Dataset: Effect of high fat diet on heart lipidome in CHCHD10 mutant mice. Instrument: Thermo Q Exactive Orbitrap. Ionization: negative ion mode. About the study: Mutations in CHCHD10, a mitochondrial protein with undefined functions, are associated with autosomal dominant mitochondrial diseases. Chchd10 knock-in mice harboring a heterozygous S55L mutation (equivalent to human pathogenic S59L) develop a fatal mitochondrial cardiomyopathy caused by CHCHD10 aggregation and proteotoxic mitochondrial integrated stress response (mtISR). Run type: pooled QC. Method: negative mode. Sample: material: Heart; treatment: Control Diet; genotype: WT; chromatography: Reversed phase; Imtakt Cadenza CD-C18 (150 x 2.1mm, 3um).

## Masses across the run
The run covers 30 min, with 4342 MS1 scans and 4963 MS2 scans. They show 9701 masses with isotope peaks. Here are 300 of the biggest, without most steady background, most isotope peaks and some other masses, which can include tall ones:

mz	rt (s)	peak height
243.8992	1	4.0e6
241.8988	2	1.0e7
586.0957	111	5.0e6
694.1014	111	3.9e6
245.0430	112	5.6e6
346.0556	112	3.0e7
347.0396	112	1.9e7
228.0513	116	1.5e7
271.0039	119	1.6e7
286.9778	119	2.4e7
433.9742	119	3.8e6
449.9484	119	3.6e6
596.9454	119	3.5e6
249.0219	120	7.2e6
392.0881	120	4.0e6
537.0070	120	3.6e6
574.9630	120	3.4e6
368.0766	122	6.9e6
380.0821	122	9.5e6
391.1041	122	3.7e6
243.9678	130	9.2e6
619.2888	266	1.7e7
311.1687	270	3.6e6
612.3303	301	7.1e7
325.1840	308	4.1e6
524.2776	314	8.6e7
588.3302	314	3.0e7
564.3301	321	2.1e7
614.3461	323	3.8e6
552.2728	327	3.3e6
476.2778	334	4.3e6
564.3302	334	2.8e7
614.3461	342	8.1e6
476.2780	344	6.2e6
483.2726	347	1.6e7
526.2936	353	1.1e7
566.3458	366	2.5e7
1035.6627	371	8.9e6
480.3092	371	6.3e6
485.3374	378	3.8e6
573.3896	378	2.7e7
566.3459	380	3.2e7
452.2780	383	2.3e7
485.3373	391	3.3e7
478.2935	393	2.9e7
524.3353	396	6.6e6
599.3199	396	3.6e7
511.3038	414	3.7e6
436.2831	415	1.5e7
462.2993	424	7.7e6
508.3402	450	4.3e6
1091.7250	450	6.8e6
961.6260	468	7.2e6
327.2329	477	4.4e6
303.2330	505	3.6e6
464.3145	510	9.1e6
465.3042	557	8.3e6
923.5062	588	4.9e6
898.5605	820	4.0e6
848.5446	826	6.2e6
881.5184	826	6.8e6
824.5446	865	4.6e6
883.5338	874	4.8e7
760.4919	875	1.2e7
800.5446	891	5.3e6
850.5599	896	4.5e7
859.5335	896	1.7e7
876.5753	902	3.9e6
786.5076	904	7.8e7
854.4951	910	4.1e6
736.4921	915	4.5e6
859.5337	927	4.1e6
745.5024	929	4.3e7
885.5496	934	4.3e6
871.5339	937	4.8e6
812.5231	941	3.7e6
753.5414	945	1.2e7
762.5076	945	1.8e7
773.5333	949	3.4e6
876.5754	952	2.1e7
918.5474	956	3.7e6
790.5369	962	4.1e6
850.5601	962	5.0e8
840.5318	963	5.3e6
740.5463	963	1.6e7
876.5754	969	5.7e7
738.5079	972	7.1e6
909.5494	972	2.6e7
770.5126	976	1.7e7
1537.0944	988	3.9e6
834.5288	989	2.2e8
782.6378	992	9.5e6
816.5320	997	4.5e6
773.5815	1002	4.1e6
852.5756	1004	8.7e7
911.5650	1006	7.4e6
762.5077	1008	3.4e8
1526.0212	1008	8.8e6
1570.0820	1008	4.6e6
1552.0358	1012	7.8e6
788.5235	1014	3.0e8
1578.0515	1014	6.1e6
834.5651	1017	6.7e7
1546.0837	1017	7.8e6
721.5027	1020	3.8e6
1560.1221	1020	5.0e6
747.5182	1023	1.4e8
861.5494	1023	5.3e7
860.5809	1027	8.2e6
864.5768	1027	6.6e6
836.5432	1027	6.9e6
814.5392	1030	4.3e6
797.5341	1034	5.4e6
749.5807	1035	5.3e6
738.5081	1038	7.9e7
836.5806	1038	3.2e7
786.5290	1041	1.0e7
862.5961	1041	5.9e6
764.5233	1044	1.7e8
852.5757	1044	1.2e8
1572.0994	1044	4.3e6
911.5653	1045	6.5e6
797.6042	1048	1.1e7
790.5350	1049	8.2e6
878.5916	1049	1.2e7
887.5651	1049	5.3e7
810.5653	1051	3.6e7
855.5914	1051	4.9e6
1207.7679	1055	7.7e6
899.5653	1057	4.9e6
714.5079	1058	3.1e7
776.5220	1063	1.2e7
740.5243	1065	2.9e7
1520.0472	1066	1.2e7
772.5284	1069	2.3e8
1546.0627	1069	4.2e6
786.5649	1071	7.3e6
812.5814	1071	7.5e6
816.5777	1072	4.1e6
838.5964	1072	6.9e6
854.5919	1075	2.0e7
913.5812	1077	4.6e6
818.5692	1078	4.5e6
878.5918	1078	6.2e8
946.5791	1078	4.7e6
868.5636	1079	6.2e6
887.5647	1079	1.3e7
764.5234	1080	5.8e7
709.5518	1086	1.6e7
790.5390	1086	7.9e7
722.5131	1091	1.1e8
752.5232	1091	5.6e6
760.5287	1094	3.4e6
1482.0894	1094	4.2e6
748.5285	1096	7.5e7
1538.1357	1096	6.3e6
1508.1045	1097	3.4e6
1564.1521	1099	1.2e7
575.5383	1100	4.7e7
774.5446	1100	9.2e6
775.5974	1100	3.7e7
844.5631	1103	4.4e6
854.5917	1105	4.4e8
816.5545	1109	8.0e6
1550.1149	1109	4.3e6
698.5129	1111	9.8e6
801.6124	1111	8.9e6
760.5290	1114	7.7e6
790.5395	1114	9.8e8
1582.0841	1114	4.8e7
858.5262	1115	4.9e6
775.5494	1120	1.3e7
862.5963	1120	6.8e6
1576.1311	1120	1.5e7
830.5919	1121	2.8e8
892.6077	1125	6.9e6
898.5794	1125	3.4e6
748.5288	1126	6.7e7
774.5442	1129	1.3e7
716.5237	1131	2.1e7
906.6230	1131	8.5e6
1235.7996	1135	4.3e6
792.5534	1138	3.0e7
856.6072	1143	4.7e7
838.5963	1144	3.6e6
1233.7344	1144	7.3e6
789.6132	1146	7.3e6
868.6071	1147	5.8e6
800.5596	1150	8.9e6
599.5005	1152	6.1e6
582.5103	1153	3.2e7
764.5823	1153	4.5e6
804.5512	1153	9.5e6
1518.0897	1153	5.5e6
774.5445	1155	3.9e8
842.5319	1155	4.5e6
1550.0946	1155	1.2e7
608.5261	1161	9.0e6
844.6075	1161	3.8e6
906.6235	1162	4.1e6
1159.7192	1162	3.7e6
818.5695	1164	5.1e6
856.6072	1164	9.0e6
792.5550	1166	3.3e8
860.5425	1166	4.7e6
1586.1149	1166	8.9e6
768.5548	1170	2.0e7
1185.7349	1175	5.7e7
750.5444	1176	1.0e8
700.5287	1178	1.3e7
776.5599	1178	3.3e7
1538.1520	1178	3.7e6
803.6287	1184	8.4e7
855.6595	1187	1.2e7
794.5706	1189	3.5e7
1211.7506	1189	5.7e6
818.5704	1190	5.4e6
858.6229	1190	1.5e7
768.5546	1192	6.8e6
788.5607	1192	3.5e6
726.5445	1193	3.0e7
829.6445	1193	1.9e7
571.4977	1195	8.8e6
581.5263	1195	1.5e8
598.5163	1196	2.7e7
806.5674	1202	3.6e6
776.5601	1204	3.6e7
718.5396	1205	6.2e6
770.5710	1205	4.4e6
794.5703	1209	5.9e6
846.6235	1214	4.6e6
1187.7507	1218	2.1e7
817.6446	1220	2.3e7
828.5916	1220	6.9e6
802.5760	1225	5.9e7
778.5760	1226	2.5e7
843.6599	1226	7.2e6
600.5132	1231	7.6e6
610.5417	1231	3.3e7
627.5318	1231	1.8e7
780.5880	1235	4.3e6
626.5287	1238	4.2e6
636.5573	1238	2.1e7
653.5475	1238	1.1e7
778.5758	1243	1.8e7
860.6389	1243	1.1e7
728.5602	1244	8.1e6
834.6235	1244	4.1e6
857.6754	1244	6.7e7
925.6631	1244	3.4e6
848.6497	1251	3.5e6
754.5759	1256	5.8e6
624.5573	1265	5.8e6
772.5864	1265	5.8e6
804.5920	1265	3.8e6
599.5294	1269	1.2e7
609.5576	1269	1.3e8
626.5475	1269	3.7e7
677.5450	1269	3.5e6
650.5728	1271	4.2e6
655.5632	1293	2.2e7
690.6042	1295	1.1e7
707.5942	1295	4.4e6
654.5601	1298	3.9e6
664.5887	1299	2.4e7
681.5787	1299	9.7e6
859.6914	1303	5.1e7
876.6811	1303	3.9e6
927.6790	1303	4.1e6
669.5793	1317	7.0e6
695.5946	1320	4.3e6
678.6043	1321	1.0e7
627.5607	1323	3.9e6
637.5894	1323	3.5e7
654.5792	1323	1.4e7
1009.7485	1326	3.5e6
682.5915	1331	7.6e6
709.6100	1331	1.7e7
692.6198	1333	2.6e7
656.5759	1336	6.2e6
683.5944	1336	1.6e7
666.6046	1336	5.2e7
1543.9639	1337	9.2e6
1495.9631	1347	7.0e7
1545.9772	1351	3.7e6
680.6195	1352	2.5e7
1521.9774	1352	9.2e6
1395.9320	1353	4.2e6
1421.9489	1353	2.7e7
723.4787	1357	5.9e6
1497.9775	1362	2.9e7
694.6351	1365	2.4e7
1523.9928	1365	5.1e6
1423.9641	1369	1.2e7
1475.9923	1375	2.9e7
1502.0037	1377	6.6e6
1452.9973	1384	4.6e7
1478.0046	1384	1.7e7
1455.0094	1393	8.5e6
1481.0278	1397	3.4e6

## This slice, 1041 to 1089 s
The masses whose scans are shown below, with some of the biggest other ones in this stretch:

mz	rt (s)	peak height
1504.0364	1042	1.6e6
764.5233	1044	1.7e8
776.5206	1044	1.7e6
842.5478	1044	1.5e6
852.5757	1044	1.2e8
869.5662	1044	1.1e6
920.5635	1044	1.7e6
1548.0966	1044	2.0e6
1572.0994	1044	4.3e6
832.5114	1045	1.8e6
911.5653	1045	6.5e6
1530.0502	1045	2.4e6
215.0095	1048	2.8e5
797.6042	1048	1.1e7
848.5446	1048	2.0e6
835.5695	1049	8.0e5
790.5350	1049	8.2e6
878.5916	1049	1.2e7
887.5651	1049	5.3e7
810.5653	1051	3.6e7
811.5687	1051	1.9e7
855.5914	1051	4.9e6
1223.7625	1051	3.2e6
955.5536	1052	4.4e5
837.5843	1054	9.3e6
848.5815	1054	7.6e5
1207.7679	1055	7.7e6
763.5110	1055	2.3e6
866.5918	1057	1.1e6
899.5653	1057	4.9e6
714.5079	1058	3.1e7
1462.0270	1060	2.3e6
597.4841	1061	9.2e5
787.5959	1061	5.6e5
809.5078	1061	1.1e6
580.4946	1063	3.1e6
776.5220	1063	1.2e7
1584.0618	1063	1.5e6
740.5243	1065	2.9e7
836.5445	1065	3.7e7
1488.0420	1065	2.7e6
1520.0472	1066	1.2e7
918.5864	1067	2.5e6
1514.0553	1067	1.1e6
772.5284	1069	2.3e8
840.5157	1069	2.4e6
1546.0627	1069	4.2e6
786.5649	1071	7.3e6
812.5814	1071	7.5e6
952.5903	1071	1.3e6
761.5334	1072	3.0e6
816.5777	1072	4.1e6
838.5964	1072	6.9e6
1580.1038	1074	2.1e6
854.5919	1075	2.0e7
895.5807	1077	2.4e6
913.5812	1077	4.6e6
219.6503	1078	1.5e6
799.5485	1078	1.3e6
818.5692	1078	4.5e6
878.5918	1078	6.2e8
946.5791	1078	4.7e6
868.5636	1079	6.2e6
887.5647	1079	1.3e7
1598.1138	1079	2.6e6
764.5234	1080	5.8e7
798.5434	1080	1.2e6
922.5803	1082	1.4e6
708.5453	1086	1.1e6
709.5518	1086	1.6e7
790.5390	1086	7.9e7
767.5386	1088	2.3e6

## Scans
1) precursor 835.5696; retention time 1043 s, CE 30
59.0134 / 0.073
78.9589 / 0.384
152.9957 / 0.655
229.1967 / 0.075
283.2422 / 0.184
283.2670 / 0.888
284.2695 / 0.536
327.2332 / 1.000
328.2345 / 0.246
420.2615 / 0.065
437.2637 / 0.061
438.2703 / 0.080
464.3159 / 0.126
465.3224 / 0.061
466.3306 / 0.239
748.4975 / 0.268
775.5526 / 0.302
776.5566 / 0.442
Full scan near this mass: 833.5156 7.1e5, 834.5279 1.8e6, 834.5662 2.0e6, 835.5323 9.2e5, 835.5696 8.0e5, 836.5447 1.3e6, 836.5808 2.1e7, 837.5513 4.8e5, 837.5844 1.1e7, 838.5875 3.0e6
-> Ion C47H81NO9P-, likely [M-H]- of C47H82NO9P; structure open. Likely class: Glycerophospholipids. The selected precursor is its M+1 isotope peak. The spectrum may be mixed.

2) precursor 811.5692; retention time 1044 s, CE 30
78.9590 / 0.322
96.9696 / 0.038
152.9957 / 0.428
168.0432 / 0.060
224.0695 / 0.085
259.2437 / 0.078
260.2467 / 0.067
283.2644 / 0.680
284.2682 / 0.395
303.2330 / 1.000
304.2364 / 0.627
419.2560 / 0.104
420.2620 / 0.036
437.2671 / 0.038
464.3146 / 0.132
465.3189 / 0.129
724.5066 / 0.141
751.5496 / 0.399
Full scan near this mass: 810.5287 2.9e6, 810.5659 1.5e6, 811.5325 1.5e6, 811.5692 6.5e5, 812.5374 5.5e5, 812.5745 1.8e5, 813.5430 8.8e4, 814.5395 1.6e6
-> Likely the lipid PC O-36:5 (C44H80NO7P, [M+HCOO]-). The selected precursor is its M+1 isotope peak. The spectrum may be mixed.

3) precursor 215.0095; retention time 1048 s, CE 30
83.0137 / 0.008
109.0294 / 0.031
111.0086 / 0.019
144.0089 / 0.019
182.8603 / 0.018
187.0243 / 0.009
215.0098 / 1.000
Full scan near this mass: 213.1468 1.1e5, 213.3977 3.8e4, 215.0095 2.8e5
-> No annotation.

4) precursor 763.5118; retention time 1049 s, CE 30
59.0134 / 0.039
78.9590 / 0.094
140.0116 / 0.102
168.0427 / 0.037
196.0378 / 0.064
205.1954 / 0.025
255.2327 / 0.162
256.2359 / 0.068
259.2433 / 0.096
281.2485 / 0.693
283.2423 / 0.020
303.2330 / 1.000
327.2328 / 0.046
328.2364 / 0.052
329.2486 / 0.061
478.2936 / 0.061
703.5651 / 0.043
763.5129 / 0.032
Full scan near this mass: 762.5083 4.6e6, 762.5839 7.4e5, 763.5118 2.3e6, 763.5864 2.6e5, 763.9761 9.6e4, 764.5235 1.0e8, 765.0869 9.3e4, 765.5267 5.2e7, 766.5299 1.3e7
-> Likely the lipid PE 38:6 (C43H74NO8P, [M-H]-). The selected precursor is its M+1 isotope peak.

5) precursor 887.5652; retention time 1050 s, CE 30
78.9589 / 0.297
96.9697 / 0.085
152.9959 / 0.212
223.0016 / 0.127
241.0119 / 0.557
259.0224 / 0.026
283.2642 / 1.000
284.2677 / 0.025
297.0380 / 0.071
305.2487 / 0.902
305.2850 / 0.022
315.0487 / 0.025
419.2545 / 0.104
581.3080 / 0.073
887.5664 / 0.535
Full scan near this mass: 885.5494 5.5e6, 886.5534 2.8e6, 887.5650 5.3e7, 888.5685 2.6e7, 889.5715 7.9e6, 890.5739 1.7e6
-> Lipid: PI 18:0_20:3 (C47H85O13P, [M-H]-).
Annotated peaks:
78.9589: O3P-
96.9697: H2O4P-
152.9959: C3H6O5P-
223.0016: C6H8O7P-
241.0119: C6H10O8P-
283.2642: C18H35O2-
297.0380: C9H14O9P-
305.2487: C20H33O2-
581.3080: C27H50O11P-
887.5664: C47H84O13P- precursor

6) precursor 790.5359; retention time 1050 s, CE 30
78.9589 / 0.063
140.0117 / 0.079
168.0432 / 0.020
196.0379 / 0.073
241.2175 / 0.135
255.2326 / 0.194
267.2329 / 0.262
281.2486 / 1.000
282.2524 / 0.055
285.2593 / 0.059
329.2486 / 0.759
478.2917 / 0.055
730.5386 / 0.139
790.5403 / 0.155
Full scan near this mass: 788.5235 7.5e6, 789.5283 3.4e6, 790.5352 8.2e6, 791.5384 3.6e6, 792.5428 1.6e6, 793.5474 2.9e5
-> Fragments are those of a phosphatidylethanolamine. Mass fits PE 18:1_22:5, C45H78NO8P, as [M-H]-.
Annotated peaks:
78.9589: O3P-
140.0117: C2H7NO4P-
196.0379: C5H11NO5P-
241.2175: C15H29O2-
255.2326: C16H31O2-
267.2329: C17H31O2-
281.2486: C18H33O2-
285.2593: C21H33-
329.2486: C22H33O2-
790.5403: C45H77NO8P- precursor

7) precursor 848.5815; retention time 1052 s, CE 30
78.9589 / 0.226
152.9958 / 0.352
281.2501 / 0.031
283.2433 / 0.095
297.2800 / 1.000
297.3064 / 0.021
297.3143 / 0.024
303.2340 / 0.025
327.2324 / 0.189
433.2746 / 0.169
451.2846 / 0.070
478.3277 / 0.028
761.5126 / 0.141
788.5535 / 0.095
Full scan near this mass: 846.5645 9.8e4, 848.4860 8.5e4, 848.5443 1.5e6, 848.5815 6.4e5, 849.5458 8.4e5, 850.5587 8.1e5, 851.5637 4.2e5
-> Ion formula probably C48H83NO9P-. This ion alone may not settle the call. The spectrum may be mixed.
Annotated peaks:
78.9589: O3P-
152.9958: C3H6O5P-
283.2433: C21H31-
297.2800: C19H37O2-
327.2324: C22H31O2-
433.2746: C29H37O3-
451.2846: C29H39O4-
761.5126: C44H74O8P- loss of C4H9NO

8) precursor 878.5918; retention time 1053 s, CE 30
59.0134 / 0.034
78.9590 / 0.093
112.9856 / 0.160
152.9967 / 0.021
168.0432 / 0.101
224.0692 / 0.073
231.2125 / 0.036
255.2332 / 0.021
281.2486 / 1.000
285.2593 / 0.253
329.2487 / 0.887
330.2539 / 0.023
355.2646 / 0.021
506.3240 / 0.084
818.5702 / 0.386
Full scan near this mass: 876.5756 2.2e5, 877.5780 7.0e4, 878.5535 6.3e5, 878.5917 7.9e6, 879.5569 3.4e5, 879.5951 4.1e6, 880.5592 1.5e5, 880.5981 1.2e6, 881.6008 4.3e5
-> PC 18:1_22:5, C48H84NO8P, [M+HCOO]-; phosphatidylcholine by its class-specific fragments.
Annotated peaks:
78.9590: O3P-
168.0432: C4H11NO4P-
224.0692: C7H15NO5P-
281.2486: C18H33O2-
285.2593: C21H33-
329.2487: C22H33O2-
506.3240: C25H49NO7P-
818.5702: C47H81NO8P- loss of C2H4O2

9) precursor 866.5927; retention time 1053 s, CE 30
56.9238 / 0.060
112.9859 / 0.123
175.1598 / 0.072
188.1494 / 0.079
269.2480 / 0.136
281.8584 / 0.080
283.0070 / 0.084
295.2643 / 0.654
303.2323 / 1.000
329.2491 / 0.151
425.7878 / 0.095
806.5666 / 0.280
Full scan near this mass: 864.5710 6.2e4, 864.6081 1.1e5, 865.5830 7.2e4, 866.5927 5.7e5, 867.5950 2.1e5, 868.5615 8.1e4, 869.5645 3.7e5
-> Fragments are those of a phosphatidylcholine. Mass fits PC 19:1_20:4, C47H84NO8P, as [M+HCOO]-.
Annotated peaks:
269.2480: C17H33O2-
295.2643: C19H35O2-
303.2323: C20H31O2-
329.2491: C22H33O2-

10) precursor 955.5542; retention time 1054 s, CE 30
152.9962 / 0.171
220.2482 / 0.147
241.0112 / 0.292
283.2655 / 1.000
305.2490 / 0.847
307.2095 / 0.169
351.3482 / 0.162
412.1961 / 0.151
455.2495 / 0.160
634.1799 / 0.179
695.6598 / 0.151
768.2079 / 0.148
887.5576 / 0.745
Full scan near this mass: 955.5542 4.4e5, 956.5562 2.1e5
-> Appears at about the same time as scan 5, and the two masses fit one molecule, C47H85O13P, as [M-H]- there and [M-H+HCOONa]- here. That would make the ion C48H85NaO15P-.

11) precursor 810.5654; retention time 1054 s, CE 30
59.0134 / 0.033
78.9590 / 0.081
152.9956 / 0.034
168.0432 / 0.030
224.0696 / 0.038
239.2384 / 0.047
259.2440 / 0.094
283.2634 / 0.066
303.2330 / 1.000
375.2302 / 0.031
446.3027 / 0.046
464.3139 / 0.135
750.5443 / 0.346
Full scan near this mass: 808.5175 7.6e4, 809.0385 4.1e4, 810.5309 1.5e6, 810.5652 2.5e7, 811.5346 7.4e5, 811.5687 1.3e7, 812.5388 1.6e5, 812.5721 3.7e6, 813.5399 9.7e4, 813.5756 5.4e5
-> Ion C45H81NO9P-, likely [M+HCOO]- of C44H80NO7P; structure open. Likely class: Glycerophospholipids.
Annotated peaks:
78.9590: O3P-
239.2384: C16H31O-
259.2440: C19H31-
283.2634: C18H35O2-
303.2330: C20H31O2-
446.3027: C23H45NO5P-
464.3139: C23H47NO6P-
750.5443: C43H77NO7P- loss of C2H4O2

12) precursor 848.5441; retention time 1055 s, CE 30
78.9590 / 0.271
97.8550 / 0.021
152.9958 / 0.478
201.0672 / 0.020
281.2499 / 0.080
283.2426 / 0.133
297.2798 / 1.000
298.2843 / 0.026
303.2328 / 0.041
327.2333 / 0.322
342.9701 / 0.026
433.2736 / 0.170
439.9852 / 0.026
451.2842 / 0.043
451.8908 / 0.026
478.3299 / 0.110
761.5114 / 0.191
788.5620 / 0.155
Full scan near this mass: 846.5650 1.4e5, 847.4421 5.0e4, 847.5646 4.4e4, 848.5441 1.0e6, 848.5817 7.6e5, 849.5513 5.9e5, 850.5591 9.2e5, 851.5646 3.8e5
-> The fragments point to phosphatidylserine: PS 19:0_22:6, C47H80NO10P, [M-H]-.
Annotated peaks:
78.9590: O3P-
152.9958: C3H6O5P-
283.2426: C21H31-
297.2798: C19H37O2-
303.2328: C20H31O2-
327.2333: C22H31O2-
478.3299: C24H49NO6P-
761.5114: C44H74O8P- loss of C3H5NO2

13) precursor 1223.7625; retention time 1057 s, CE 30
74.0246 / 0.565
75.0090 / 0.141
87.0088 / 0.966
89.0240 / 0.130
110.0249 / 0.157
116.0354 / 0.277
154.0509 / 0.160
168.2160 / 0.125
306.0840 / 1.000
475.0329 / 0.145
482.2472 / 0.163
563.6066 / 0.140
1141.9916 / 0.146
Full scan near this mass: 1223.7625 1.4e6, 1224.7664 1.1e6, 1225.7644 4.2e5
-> No confident match or formula.

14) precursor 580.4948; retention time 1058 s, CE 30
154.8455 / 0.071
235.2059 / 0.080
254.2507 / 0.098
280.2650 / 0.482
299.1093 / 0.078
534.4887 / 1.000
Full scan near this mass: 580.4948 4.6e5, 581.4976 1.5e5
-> Composition C35H66NO5-; not identified further.
Annotated peaks:
235.2059: C16H27O-
280.2650: C18H34NO-
534.4887: C34H64NO3- loss of CH2O2

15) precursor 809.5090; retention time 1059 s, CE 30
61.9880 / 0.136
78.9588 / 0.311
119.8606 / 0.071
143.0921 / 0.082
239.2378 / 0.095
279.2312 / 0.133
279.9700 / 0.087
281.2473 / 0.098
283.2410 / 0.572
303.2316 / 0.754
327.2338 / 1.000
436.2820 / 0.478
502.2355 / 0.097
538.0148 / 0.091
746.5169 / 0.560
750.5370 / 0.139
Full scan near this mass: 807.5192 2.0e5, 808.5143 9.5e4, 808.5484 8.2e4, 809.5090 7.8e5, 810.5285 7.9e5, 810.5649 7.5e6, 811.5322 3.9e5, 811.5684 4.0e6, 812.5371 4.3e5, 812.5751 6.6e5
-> Ion formula probably C42H79ClO10P-. This ion alone may not settle the call.

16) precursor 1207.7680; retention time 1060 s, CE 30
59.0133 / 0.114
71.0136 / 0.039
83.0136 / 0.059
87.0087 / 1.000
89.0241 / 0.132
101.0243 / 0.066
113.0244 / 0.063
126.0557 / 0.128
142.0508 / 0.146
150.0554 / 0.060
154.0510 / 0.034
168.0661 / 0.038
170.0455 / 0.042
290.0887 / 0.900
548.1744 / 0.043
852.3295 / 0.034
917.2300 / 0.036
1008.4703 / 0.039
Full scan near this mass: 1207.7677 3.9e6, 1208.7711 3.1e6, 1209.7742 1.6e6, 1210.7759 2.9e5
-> Ion C61H111N2O21-, likely [M-H]- of C61H112N2O21; structure open. Likely class: Sphingolipids.
Possible structures for C61H112N2O21 [M-H]- (probability):
GM3 d20:0/18:1, CCCCCCC=CCCCCCCCCCC(=O)NC(COC1OC(CO)C(OC2OC(CO)C(O)C(OC3(C(=O)O)CC(O)C(NC(C)=O)C(C(O)C(O)CO)O3)C2O)C(O)C1O)C(O)CCCCCCCCCCCCCCCCC (0.17)
GM3 d18:1/20:0, CCCCCCCCCCCCCC=CC(O)C(COC1OC(CO)C(OC2OC(CO)C(O)C(OC3(C(=O)O)CC(O)C(NC(C)=O)C(C(O)C(O)CO)O3)C2O)C(O)C1O)NC(=O)CCCCCCCCCCCCCCCCCCC (0.09)
other (0.74)
Annotated peaks:
59.0133: C2H3O2-
83.0136: C4H3O2-
87.0087: C3H3O3-
89.0241: C3H5O3-
101.0243: C4H5O3-
113.0244: C5H5O3-
126.0557: C6H8NO2-
142.0508: C6H8NO3-
150.0554: C8H8NO2-
170.0455: C7H8NO4-
290.0887: C11H16NO8-

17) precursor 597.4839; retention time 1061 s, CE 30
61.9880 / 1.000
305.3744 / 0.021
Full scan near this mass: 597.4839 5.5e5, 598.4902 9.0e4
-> Ranked ion formulas (unconfirmed): C34H65N2O6-, score 0.20.

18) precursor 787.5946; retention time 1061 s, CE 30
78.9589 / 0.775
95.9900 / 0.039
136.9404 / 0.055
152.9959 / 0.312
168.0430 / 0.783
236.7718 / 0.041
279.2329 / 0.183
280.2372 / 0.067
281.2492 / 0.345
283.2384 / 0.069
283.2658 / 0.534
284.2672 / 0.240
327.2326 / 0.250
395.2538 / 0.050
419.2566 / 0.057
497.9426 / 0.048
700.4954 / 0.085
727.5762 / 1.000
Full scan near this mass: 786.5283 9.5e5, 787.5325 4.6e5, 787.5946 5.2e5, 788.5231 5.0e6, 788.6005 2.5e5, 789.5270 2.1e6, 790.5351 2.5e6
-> Lipid: SM 37:2;O2 (C42H83N2O6P, [M+HCOO]-).
Annotated peaks:
78.9589: O3P-
152.9959: C3H6O5P-
168.0430: C4H11NO4P-
279.2329: C18H31O2-
281.2492: C18H33O2-
283.2384: C16H31N2O2-
327.2326: C22H31O2-
395.2538: C21H35N2O5-
419.2566: C21H40O6P-
727.5762: C41H80N2O6P- loss of C2H4O2

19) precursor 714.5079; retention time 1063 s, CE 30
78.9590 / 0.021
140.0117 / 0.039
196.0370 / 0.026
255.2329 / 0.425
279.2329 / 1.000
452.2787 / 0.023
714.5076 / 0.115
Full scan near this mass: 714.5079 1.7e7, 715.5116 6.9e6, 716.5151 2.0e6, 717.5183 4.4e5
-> Fragments are those of a phosphatidylethanolamine. Mass fits PE 16:0_18:2, C39H74NO8P, as [M-H]-.
Annotated peaks:
255.2329: C16H31O2-
279.2329: C18H31O2-
714.5076: C39H73NO8P- precursor

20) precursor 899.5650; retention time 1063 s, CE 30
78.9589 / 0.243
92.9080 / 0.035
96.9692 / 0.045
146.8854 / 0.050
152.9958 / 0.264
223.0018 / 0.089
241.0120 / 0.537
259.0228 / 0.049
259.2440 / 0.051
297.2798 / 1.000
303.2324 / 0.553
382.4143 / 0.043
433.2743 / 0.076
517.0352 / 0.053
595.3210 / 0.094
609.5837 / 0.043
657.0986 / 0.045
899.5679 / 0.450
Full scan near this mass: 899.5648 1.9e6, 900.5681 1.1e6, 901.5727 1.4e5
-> Lipid: PI 19:0_20:4 (C48H85O13P, [M-H]-).
Annotated peaks:
78.9589: O3P-
96.9692: H2O4P-
152.9958: C3H6O5P-
223.0018: C6H8O7P-
241.0120: C6H10O8P-
259.0228: C6H12O9P-
259.2440: C19H31-
297.2798: C19H37O2-
303.2324: C20H31O2-
433.2743: C29H37O3-
609.5837: C39H77O4-
899.5679: C48H84O13P- precursor

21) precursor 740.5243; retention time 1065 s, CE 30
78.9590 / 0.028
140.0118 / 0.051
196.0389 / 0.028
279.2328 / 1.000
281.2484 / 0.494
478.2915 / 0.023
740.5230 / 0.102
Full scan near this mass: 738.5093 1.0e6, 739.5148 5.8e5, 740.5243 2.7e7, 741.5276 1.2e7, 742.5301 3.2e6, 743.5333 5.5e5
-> Level 3: PE 18:1_18:2 | C41H76NO8P | [M-H]-. Double-bond positions are not determined.
Annotated peaks:
140.0118: C2H7NO4P-
279.2328: C18H31O2-
281.2484: C18H33O2-
740.5230: C41H75NO8P- precursor

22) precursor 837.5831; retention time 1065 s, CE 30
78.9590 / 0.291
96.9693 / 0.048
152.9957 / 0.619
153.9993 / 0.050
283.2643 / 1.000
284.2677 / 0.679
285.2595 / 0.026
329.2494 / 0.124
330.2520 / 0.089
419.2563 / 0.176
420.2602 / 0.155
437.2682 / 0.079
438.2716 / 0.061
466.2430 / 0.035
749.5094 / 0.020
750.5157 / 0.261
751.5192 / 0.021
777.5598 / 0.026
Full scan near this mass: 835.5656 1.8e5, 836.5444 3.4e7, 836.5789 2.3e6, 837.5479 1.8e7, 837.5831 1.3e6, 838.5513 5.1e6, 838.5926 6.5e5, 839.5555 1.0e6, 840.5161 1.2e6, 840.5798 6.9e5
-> Likely the lipid PC O-38:6 (C46H82NO7P, [M+HCOO]-). The selected precursor is its M+1 isotope peak. The spectrum may be mixed.

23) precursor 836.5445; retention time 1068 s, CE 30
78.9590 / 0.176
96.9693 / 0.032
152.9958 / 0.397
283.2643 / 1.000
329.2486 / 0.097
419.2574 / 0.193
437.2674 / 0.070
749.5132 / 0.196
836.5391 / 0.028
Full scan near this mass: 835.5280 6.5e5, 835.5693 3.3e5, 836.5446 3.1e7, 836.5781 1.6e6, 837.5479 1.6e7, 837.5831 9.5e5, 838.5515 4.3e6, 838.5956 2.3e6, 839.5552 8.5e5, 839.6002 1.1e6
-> Level 3: PS 18:0_22:5 | C46H80NO10P | [M-H]-.
Annotated peaks:
78.9590: O3P-
152.9958: C3H6O5P-
283.2643: C18H35O2-
329.2486: C22H33O2-
419.2574: C21H40O6P-
437.2674: C21H42O7P-
749.5132: C43H74O8P- loss of C3H5NO2
836.5391: C46H79NO10P- precursor

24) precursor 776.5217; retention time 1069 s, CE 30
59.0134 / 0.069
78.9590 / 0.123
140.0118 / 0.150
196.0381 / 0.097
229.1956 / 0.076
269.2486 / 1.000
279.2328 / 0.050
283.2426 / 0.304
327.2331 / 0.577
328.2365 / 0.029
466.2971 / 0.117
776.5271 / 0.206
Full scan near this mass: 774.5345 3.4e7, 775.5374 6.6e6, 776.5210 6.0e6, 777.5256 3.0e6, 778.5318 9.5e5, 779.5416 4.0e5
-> Fragments are those of a phosphatidylethanolamine. Mass fits PE 17:0_22:6, C44H76NO8P, as [M-H]-.
Annotated peaks:
59.0134: C2H3O2-
78.9590: O3P-
140.0118: C2H7NO4P-
196.0381: C5H11NO5P-
229.1956: C17H25-
269.2486: C17H33O2-
279.2328: C18H31O2-
283.2426: C21H31-
327.2331: C22H31O2-
466.2971: C29H40NO4-
776.5271: C44H75NO8P- precursor

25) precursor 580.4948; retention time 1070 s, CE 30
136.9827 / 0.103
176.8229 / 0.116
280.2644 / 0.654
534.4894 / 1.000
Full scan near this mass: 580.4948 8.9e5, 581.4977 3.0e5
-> Composition C35H66NO5-; not identified further.
Annotated peaks:
280.2644: C18H34NO-
534.4894: C34H64NO3- loss of CH2O2

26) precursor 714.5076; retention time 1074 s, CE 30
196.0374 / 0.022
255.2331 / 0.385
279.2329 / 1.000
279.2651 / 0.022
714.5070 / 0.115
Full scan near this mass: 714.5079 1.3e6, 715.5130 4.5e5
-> The fragments point to phosphatidylethanolamine: PE 16:0_18:2, C39H74NO8P, [M-H]-.
Annotated peaks:
255.2331: C16H31O2-
279.2329: C18H31O2-
714.5070: C39H73NO8P- precursor

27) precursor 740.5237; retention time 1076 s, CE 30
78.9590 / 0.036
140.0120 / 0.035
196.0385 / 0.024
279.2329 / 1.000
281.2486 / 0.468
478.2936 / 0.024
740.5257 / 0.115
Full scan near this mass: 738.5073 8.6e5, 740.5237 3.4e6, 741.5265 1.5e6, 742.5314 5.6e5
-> Fragments are those of a phosphatidylethanolamine. Mass fits PE 18:1_18:2, C41H76NO8P, as [M-H]-.
Annotated peaks:
279.2329: C18H31O2-
281.2486: C18H33O2-
740.5257: C41H75NO8P- precursor

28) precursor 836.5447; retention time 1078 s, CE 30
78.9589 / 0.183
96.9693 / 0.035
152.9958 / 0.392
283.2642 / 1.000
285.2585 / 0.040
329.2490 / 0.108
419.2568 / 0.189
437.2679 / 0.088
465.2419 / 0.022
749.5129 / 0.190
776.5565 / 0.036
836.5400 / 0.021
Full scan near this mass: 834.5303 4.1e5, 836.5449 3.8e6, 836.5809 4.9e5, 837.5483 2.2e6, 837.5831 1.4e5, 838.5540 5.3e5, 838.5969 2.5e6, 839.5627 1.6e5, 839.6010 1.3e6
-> The fragments point to phosphatidylserine: PS 18:0_22:5, C46H80NO10P, [M-H]-. Double-bond positions are not determined.
Annotated peaks:
78.9589: O3P-
152.9958: C3H6O5P-
283.2642: C18H35O2-
285.2585: C21H33-
329.2490: C22H33O2-
419.2568: C21H40O6P-
437.2679: C21H42O7P-
749.5129: C43H74O8P- loss of C3H5NO2
836.5400: C46H79NO10P- precursor

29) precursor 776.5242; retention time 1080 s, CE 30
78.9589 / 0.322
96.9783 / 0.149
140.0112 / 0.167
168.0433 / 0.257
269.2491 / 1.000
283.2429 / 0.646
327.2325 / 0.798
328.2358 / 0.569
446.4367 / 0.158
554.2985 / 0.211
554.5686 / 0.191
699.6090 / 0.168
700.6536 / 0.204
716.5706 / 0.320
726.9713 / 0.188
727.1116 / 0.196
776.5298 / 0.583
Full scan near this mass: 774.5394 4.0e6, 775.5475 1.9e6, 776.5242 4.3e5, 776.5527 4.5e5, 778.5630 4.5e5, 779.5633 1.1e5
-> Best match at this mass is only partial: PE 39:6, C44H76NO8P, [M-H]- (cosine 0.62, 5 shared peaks). The spectrum may be mixed.

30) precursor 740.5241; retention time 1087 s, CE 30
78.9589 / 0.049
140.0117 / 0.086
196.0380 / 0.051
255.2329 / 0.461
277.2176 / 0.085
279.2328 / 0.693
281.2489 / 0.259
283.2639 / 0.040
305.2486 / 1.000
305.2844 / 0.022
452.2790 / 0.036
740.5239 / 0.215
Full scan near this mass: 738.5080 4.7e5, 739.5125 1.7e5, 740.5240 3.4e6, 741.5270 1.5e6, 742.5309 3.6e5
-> Level 3: PE 36:3 | C41H76NO8P | [M-H]-.
Annotated peaks:
78.9589: O3P-
140.0117: C2H7NO4P-
196.0380: C5H11NO5P-
255.2329: C16H31O2-
277.2176: C18H29O2-
279.2328: C18H31O2-
281.2489: C18H33O2-
305.2486: C20H33O2-
740.5239: C41H75NO8P- precursor

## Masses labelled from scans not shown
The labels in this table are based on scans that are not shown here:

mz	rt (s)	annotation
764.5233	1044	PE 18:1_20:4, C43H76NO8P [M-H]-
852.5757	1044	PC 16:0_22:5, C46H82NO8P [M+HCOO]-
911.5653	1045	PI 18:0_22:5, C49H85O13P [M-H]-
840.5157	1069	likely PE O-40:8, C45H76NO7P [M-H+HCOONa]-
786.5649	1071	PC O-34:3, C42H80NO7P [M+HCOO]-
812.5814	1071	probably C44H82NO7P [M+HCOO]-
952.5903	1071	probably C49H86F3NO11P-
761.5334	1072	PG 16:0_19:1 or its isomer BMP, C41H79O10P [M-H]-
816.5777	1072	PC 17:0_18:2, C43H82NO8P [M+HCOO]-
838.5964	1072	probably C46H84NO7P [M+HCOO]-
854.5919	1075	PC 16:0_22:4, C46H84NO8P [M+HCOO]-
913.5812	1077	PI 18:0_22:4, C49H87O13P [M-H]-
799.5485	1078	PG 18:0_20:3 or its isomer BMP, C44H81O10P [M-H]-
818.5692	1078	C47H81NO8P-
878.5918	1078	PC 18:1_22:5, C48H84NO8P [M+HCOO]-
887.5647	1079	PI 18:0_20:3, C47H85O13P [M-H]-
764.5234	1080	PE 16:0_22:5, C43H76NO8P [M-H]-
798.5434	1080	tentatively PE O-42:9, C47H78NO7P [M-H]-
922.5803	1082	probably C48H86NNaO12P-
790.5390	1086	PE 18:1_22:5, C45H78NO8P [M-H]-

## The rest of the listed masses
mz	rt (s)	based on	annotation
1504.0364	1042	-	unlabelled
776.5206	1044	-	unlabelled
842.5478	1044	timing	probably [M+Cl]- of the molecule that gives 852.5757 (PC 16:0_22:5)
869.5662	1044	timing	probably [M+NO3]- of the molecule that gives 852.5757 (PC 16:0_22:5)
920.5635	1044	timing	probably [M+HCOO+HCOONa]- of the molecule that gives 852.5757 (PC 16:0_22:5)
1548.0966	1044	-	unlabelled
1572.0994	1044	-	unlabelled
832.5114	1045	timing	probably [M-H+HCOONa]- of the molecule that gives 764.5233 (PE 18:1_20:4)
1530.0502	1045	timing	probably [2M-H]- of the molecule that gives 764.5233 (PE 18:1_20:4)
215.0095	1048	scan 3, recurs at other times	unlabelled (perhaps background, or a peak's tail)
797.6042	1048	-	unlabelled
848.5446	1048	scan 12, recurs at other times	PS 19:0_22:6, C47H80NO10P [M-H]- (perhaps background, or a peak's tail)
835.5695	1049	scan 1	perhaps an isotope peak of C47H81NO9P-
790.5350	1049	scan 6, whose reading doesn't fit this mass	unlabelled
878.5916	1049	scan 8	PC 18:1_22:5, C48H84NO8P [M+HCOO]-
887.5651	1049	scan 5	PI 18:0_20:3, C47H85O13P [M-H]-
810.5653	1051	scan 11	probably C44H80NO7P [M+HCOO]-
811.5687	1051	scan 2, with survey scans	probably an isotope peak of 810.5653
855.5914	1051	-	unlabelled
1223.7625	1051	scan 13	unlabelled
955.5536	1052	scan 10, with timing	probably [M-H+HCOONa]- of the molecule that gives 887.5651 (PI 18:0_20:3)
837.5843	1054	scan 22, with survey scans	probably an isotope peak of 836.5808
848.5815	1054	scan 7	tentatively C48H83NO9P- (the spectrum may be mixed)
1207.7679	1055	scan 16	probably C61H112N2O21 [M-H]-
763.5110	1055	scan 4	perhaps an isotope peak of C43H73NO8P-
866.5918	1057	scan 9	PC 19:1_20:4, C47H84NO8P [M+HCOO]-
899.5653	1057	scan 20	PI 19:0_20:4, C48H85O13P [M-H]-
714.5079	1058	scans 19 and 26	PE 16:0_18:2, C39H74NO8P [M-H]-
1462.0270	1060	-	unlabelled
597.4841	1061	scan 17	unlabelled
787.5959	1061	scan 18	SM 37:2;O2, C42H83N2O6P [M+HCOO]-
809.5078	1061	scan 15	tentatively C42H79ClO10P-
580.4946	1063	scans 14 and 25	C35H66NO5-
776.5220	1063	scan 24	PE 17:0_22:6, C44H76NO8P [M-H]-
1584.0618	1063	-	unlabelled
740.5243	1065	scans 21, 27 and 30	PE 18:1_18:2, C41H76NO8P [M-H]-
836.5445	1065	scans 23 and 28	PS 18:0_22:5, C46H80NO10P [M-H]-
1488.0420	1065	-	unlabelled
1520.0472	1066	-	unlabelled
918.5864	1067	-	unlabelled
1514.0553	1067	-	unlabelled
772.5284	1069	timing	probably [M-H]- of the molecule that gives 840.5157 (likely PE O-40:8)
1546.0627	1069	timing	probably [2M-H]- of the molecule that gives 840.5157 (likely PE O-40:8)
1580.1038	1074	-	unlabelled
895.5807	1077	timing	probably [M+NO3]- of the molecule that gives 878.5918 (PC 18:1_22:5)
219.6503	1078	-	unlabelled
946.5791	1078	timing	probably [M+HCOO+HCOONa]- of the molecule that gives 878.5918 (PC 18:1_22:5)
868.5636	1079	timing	probably [M+Cl]- of the molecule that gives 878.5918 (PC 18:1_22:5)
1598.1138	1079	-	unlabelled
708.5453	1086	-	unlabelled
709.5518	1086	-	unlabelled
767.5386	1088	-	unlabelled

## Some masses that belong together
- At 1044 s, 3 masses probably come from one molecule, PE 18:1_20:4 (C43H76NO8P): 764.5233 [M-H]-, 832.5114 [M-H+HCOONa]- and 1530.0502 [2M-H]-.
- At 1044 s, 4 masses probably come from one molecule, PC 16:0_22:5 (C46H82NO8P): 852.5757 [M+HCOO]-, 842.5478 [M+Cl]-, 869.5662 [M+NO3]- and 920.5635 [M+HCOO+HCOONa]-.
- At 1049 s, 2 masses probably come from one molecule, PI 18:0_20:3 (C47H85O13P): 887.5651 [M-H]- and 955.5536 [M-H+HCOONa]-.
- At 1069 s, 3 masses probably come from one molecule, likely PE O-40:8 (C45H76NO7P): 840.5157 [M-H+HCOONa]-, 772.5284 [M-H]- and 1546.0627 [2M-H]-.
- At 1078 s, 4 masses probably come from one molecule, PC 18:1_22:5 (C48H84NO8P): 878.5918 [M+HCOO]-, 868.5636 [M+Cl]-, 895.5807 [M+NO3]- and 946.5791 [M+HCOO+HCOONa]-.